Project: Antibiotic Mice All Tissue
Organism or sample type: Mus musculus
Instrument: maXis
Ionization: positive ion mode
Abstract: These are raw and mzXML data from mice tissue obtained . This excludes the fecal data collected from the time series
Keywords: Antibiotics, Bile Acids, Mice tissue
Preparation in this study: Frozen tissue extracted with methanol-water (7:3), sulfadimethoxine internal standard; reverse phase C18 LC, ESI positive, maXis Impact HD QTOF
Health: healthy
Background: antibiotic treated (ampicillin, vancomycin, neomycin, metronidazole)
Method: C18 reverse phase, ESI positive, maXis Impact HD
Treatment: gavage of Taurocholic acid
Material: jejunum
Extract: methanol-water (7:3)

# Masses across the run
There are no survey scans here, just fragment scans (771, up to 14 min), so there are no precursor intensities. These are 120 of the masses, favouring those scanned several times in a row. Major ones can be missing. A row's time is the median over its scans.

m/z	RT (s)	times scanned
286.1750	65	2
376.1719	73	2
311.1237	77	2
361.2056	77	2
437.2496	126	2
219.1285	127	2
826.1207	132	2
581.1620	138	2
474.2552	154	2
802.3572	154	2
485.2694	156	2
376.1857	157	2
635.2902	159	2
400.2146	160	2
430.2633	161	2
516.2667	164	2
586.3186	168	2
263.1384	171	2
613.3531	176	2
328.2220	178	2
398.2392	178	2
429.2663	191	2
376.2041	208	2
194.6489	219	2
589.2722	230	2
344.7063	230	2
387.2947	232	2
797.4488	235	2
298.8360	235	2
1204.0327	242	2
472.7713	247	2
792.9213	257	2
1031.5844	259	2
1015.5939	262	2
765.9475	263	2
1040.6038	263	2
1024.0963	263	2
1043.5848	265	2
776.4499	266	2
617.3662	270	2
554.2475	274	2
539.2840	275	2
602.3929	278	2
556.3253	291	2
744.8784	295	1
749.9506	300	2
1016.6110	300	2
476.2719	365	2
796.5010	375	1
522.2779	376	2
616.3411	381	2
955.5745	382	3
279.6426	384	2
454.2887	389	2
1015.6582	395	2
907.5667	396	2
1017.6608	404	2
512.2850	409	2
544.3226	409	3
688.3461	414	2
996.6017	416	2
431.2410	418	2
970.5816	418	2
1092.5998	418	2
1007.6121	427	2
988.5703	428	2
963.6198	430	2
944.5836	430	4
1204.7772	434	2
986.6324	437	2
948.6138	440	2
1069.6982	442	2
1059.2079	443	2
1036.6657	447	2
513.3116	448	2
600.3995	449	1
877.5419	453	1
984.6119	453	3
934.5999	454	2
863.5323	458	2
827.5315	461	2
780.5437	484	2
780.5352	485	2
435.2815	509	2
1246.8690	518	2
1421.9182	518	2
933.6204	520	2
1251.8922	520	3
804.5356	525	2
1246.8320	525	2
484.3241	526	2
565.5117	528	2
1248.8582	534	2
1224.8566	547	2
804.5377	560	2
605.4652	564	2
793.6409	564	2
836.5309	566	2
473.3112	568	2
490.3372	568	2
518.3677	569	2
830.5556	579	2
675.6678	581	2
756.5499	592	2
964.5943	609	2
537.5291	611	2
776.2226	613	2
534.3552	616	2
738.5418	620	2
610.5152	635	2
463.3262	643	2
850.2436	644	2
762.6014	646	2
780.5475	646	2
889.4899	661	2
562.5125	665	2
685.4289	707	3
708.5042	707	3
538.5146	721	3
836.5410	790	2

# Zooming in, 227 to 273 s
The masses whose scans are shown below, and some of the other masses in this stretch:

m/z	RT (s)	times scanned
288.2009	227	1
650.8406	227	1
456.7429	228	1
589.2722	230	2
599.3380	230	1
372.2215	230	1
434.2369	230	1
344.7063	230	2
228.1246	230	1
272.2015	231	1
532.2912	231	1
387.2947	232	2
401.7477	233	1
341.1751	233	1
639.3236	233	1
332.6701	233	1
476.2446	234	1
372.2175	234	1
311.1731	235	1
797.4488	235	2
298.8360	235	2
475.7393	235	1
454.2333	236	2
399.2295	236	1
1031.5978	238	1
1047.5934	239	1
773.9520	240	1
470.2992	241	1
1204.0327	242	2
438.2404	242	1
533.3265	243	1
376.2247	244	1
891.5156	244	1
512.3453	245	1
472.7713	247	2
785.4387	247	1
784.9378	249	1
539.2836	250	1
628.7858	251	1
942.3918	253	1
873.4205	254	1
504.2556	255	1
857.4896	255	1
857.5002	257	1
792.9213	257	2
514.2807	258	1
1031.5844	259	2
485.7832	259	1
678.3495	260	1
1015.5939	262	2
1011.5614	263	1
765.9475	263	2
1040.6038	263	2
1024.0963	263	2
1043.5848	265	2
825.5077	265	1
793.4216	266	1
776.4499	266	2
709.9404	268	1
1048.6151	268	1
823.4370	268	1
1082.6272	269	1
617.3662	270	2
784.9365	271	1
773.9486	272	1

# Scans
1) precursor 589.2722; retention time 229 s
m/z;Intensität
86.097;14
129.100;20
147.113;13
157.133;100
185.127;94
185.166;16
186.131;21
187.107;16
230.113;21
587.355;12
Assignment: Low-mass fragments fit 86.097 C5H12N+.

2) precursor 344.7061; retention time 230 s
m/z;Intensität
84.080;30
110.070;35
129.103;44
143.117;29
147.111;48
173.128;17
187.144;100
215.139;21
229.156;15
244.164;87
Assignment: Low-mass fragments fit 129.103 C6H13N2O+, 84.080 C5H10N+.

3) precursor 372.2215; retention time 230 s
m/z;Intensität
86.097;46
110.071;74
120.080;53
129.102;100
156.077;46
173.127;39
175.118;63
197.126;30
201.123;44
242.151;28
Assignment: Best ion formula, uncertain: C16H30N5O5+. The call may need more than this one scan. Confidence 0.60.
Structure candidates for C16H29N5O5 [M+H]+, most likely first: Gln-Pro-Lys, NCCCCC(NC(=O)C1CCCN1C(=O)C(N)CCC(N)=O)C(=O)O, p=0.18 | something else, p=0.82
Fragment ions: 86.097: C5H12N+ | 110.071: C5H8N3+ | 120.080: C8H10N+ | 129.102: C6H13N2O+ | 156.077: C6H10N3O2+ | 175.118: C6H15N4O2+ | 201.123: C9H17N2O3+

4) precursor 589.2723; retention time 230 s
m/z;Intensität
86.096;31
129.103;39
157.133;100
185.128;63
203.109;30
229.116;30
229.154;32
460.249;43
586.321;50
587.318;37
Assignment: Low-mass fragments fit 129.103 C6H13N2O+, 86.096 C5H12N+.

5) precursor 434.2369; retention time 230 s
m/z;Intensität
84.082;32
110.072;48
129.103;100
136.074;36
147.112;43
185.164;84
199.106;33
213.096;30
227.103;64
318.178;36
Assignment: Low-mass fragments fit 147.112 C6H15N2O2+, 129.103 C6H13N2O+, 84.082 C5H10N+.

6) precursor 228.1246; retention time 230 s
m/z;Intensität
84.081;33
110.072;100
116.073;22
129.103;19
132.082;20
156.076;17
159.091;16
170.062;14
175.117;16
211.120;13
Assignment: Low-mass fragments fit 84.081 C5H10N+.

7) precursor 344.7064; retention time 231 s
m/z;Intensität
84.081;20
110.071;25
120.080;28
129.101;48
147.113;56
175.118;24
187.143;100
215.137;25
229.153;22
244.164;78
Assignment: Low-mass fragments fit 120.080 C8H10N+, 84.081 C5H10N+.

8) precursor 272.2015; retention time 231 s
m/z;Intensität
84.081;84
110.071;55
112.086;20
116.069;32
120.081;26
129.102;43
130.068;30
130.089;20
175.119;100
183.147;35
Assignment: Low-mass fragments fit 120.081 C8H10N+, 84.081 C5H10N+.

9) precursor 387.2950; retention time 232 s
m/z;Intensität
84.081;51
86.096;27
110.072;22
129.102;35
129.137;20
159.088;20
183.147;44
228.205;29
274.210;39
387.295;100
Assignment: Low-mass fragments fit 86.096 C5H12N+, 84.081 C5H10N+.

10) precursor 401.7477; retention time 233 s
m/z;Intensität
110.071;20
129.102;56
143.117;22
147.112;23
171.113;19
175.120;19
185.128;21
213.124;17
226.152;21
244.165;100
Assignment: Not annotated.

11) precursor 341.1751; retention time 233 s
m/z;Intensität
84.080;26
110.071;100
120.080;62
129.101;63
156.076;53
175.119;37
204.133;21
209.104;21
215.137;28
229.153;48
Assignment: Low-mass fragments fit 84.080 C5H10N+.

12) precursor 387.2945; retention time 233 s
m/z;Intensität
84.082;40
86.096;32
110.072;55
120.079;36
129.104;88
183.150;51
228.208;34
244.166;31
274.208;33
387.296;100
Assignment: Low-mass fragments fit 86.096 C5H12N+.

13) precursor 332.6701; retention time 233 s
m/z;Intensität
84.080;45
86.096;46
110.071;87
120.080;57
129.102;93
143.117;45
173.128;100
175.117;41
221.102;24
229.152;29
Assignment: Low-mass fragments fit 86.096 C5H12N+, 84.080 C5H10N+.

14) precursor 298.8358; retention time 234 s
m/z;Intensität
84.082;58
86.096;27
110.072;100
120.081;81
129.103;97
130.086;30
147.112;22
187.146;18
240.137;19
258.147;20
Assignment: Low-mass fragments fit 86.096 C5H12N+, 84.082 C5H10N+.

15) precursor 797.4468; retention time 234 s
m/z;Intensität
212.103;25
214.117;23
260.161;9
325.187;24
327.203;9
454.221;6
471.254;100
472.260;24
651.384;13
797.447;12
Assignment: Best ion formula, uncertain: C35H61N10O11+. Confidence 0.75.
Fragment ions: 212.103: C9H14N3O3+ | 214.117: C9H16N3O3+ | 797.447: C35H61N10O11+ precursor

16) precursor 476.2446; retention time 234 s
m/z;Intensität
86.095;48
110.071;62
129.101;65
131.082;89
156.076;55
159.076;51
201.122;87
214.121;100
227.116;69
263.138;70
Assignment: Low-mass fragments fit 159.076 C6H11N2O3+, 86.095 C5H12N+.

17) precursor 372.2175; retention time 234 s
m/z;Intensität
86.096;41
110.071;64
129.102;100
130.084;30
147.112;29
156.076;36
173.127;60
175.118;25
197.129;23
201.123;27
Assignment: Low-mass fragments fit 86.096 C5H12N+.

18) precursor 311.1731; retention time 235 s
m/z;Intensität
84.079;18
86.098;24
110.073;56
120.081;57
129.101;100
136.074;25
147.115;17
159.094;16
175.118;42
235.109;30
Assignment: Low-mass fragments fit 120.081 C8H10N+.

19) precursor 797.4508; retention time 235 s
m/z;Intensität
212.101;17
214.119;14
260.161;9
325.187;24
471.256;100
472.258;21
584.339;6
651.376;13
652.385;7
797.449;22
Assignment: C35H61N10O11+; most likely C35H60N10O11 as [M+H]+. No structure assigned. Confidence 0.71.
Fragment ions: 214.119: C9H16N3O3+ | 797.449: C35H61N10O11+ precursor

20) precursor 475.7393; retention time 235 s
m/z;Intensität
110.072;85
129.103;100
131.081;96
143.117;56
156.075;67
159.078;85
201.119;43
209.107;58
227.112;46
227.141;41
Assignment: Low-mass fragments fit 129.103 C6H13N2O+.

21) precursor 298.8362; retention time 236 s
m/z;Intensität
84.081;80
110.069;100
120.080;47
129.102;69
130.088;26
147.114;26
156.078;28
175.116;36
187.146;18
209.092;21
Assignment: Low-mass fragments fit 84.081 C5H10N+.

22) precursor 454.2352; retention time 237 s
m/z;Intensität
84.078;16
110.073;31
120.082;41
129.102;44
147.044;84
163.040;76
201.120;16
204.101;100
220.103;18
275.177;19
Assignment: C25H32N3O5+; most likely C25H31N3O5 as [M+H]+. No structure assigned. Confidence 0.80.
Fragment ions: 129.102: C6H13N2O+ | 147.044: C9H7O2+ | 163.040: C9H7O3+ | 204.101: C12H14NO2+

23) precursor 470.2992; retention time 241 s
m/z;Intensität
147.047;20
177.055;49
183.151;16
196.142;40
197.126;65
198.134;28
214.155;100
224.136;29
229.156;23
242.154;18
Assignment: Best ion formula, uncertain: C22H40N5O6+. The call may need more than this one scan. Confidence 0.57.
Fragment ions: 177.055: C10H9O3+ | 197.126: C8H15N5O+• | 198.134: C8H16N5O+ | 214.155: C10H20N3O2+ | 224.136: C6H18N5O4+ | 229.156: C14H19N3+• | 242.154: C16H20NO+

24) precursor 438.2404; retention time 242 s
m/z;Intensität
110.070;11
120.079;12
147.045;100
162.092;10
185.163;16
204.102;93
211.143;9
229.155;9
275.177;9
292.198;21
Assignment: Likely Dicoumaroyl Spermidine, O=C(C=Cc1ccc(O)cc1)NCCCCNCCCNC(=O)C=Cc1ccc(O)cc1 (C25H31N3O4, [M+H]+). Confidence 0.79.
Structure candidates for C25H31N3O4 [M+H]+, most likely first: Dicoumaroyl Spermidine, O=C(C=Cc1ccc(O)cc1)NCCCCNCCCNC(=O)C=Cc1ccc(O)cc1, p=0.79 | something else, p=0.21
Fragment ions: 110.070: C5H8N3+ | 147.045: C9H7O2+ coumaroyl acylium | 162.092: C10H12NO+ | 204.102: C12H14NO2+ (*CCCNC(=O)C=Cc1ccc(O)cc1) | 211.143: C11H19N2O2+ | 229.155: C11H21N2O3+ | 275.177: C16H23N2O2+

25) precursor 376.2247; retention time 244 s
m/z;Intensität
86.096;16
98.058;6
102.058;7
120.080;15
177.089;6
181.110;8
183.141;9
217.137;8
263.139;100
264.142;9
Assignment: C20H30N3O4+; most likely C20H29N3O4 as [M+H]+. No structure assigned. Confidence 0.76. Likely class: Carboxylic acids and derivatives.
Structure candidates for C20H29N3O4 [M+H]+, most likely first: Ile-Pro-Phe, CCC(C)C(N)C(=O)N1CCCC1C(=O)NC(Cc1ccccc1)C(=O)O, p=0.14 | CC(C)CC(N)C(=O)N1CCC(C(=O)NC(C(=O)O)c2ccccc2)CC1, p=0.08 | Leu-Pro-Phe, CC(C)CC(N)C(=O)N1CCCC1C(=O)NC(Cc1ccccc1)C(=O)O, p=0.07 | something else, p=0.71
Fragment ions: 86.096: C5H12N+ | 120.080: C8H10N+ | 263.139: C14H19N2O3+

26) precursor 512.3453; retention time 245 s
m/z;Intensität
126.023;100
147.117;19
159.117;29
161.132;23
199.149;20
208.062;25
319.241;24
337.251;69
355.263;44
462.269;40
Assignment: Low-mass fragments fit 161.132 C12H17+, 159.117 C12H15+, 147.117 C11H15+.

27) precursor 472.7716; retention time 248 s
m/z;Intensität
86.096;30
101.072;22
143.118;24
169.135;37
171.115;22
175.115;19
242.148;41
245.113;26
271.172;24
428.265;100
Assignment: Low-mass fragments fit 143.118 C7H15N2O+, 101.072 C4H9N2O+, 86.096 C5H12N+.

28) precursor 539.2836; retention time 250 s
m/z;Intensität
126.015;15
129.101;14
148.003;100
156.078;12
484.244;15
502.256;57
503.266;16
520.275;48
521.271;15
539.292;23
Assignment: Best ion formula, uncertain: C26H45NNaO7S+. The selected precursor is its M+1 isotope peak. Confidence 0.77.

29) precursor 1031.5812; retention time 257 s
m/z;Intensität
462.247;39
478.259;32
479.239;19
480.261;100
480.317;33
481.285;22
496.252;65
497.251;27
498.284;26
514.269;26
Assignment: Ion formula C52H91N2O14S2+; adduct and structure open. A better scan would help confirm this. Confidence 0.92.
Structure candidates for C26H45NO7S [2M+H]+, most likely first: Taurocholic acid, CC(CCC(=O)NCCS(=O)(=O)O)C1CCC2C3C(O)CC4CC(O)CCC4(C)C3CC(O)C12C, p=0.17 | taurohyocholic acid, CC(CCC(=O)NCCS(=O)(=O)O)C1CCC2C3C(O)C(O)C4CC(O)CCC4(C)C3CCC12C, p=0.05 | CC(CCC(=O)NCCS(=O)(=O)O)C1C(O)CC2C3C(O)CC4CC(O)CCC4(C)C3CCC21C, p=0.04 | CC(CCC(=O)NCCS(=O)(=O)O)C1CCC2C3C(O)CC4CC(O)CCC4(C)C3C(O)CC12C, p=0.03 | CC(CC(O)C(=O)NCCS(=O)(=O)O)C1CCC2C3C(O)CC4CC(O)CCC4(C)C3CCC12C, p=0.03 | something else, p=0.68

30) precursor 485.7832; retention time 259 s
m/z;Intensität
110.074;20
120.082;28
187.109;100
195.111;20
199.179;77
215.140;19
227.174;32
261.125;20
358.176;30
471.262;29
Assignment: Not annotated.

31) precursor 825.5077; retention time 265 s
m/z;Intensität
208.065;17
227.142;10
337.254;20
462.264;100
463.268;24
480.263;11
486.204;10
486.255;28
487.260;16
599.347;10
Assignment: Best ion formula, uncertain: C39H69N8O11+. A better scan would help confirm this. Confidence 0.74.
Fragment ions: 227.142: C16H19O+ | 486.204: C21H32N3O10+ | 486.255: C21H36N5O8+

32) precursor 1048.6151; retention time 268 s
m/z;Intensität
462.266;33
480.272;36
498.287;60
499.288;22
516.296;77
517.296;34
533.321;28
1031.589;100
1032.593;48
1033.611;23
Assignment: Ion formula C52H94N3O14S2+; adduct and structure open. Another ion of the same compound would help confirm this. Confidence 0.91.
Fragment ions: 1031.589: C52H91N2O14S2+ (NH3 lost)

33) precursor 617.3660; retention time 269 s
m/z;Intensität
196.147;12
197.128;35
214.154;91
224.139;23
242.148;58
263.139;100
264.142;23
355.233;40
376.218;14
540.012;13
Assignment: C31H49N6O7+; most likely C31H48N6O7 as [M+H]+. No structure assigned. Confidence 0.97. Likely class: Polypeptides.
Fragment ions: 197.128: C10H17N2O2+ | 214.154: C10H20N3O2+ | 224.139: C11H18N3O2+ | 242.148: C11H20N3O3+ | 263.139: C14H19N2O3+ | 355.233: C17H31N4O4+ | 376.218: C15H30N5O6+

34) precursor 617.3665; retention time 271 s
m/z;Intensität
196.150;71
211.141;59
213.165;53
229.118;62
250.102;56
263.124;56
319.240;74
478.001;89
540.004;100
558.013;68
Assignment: C31H49N6O7+; most likely C31H48N6O7 as [M+H]+. No structure assigned. Confidence 0.91. Likely class: Polypeptides. A better scan would help confirm this.
Fragment ions: 211.141: C6H19N4O4+ | 213.165: C16H21+ | 250.102: C8H16N3O6+ | 319.240: C24H31+

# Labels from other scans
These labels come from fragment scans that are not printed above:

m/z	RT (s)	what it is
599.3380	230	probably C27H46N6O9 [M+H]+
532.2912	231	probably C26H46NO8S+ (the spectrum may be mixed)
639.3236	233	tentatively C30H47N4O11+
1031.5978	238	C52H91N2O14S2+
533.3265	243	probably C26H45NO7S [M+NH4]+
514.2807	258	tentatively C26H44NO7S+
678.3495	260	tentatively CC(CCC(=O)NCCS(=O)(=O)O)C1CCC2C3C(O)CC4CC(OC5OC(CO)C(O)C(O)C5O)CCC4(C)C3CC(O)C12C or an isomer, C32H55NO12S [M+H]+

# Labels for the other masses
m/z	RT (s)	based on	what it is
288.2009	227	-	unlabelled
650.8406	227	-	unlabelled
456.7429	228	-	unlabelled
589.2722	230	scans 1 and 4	unlabelled
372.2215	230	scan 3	tentatively C16H30N5O5+
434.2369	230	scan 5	unlabelled
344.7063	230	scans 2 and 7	unlabelled
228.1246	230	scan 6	unlabelled
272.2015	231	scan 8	unlabelled
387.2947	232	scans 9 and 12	unlabelled
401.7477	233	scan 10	unlabelled
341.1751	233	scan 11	unlabelled
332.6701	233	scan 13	unlabelled
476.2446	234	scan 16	unlabelled
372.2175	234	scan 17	unlabelled
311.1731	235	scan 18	unlabelled
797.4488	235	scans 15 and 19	probably C35H60N10O11 [M+H]+
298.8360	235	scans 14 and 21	unlabelled
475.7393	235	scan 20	unlabelled
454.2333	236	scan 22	probably C25H31N3O5 [M+H]+
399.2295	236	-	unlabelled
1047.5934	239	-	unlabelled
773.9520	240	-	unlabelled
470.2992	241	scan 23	tentatively C22H40N5O6+
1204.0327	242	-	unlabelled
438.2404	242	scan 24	likely Dicoumaroyl Spermidine, C25H31N3O4 [M+H]+
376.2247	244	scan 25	probably C20H29N3O4 [M+H]+
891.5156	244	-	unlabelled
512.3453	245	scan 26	unlabelled
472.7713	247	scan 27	unlabelled
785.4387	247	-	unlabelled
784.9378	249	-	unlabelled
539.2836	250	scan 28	perhaps an isotope peak of C26H45NNaO7S+
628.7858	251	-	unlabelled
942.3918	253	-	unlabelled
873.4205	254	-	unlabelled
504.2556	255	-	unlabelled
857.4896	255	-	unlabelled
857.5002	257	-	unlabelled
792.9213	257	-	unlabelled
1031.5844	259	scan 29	probably C52H91N2O14S2+
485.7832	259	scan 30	unlabelled
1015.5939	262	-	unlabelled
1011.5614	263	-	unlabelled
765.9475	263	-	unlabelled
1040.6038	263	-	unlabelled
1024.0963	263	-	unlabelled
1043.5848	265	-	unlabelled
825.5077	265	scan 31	tentatively C39H69N8O11+
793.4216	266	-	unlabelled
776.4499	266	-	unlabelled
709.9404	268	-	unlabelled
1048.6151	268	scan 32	probably C52H94N3O14S2+
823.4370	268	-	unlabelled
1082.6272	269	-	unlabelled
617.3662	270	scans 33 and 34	probably C31H48N6O7 [M+H]+
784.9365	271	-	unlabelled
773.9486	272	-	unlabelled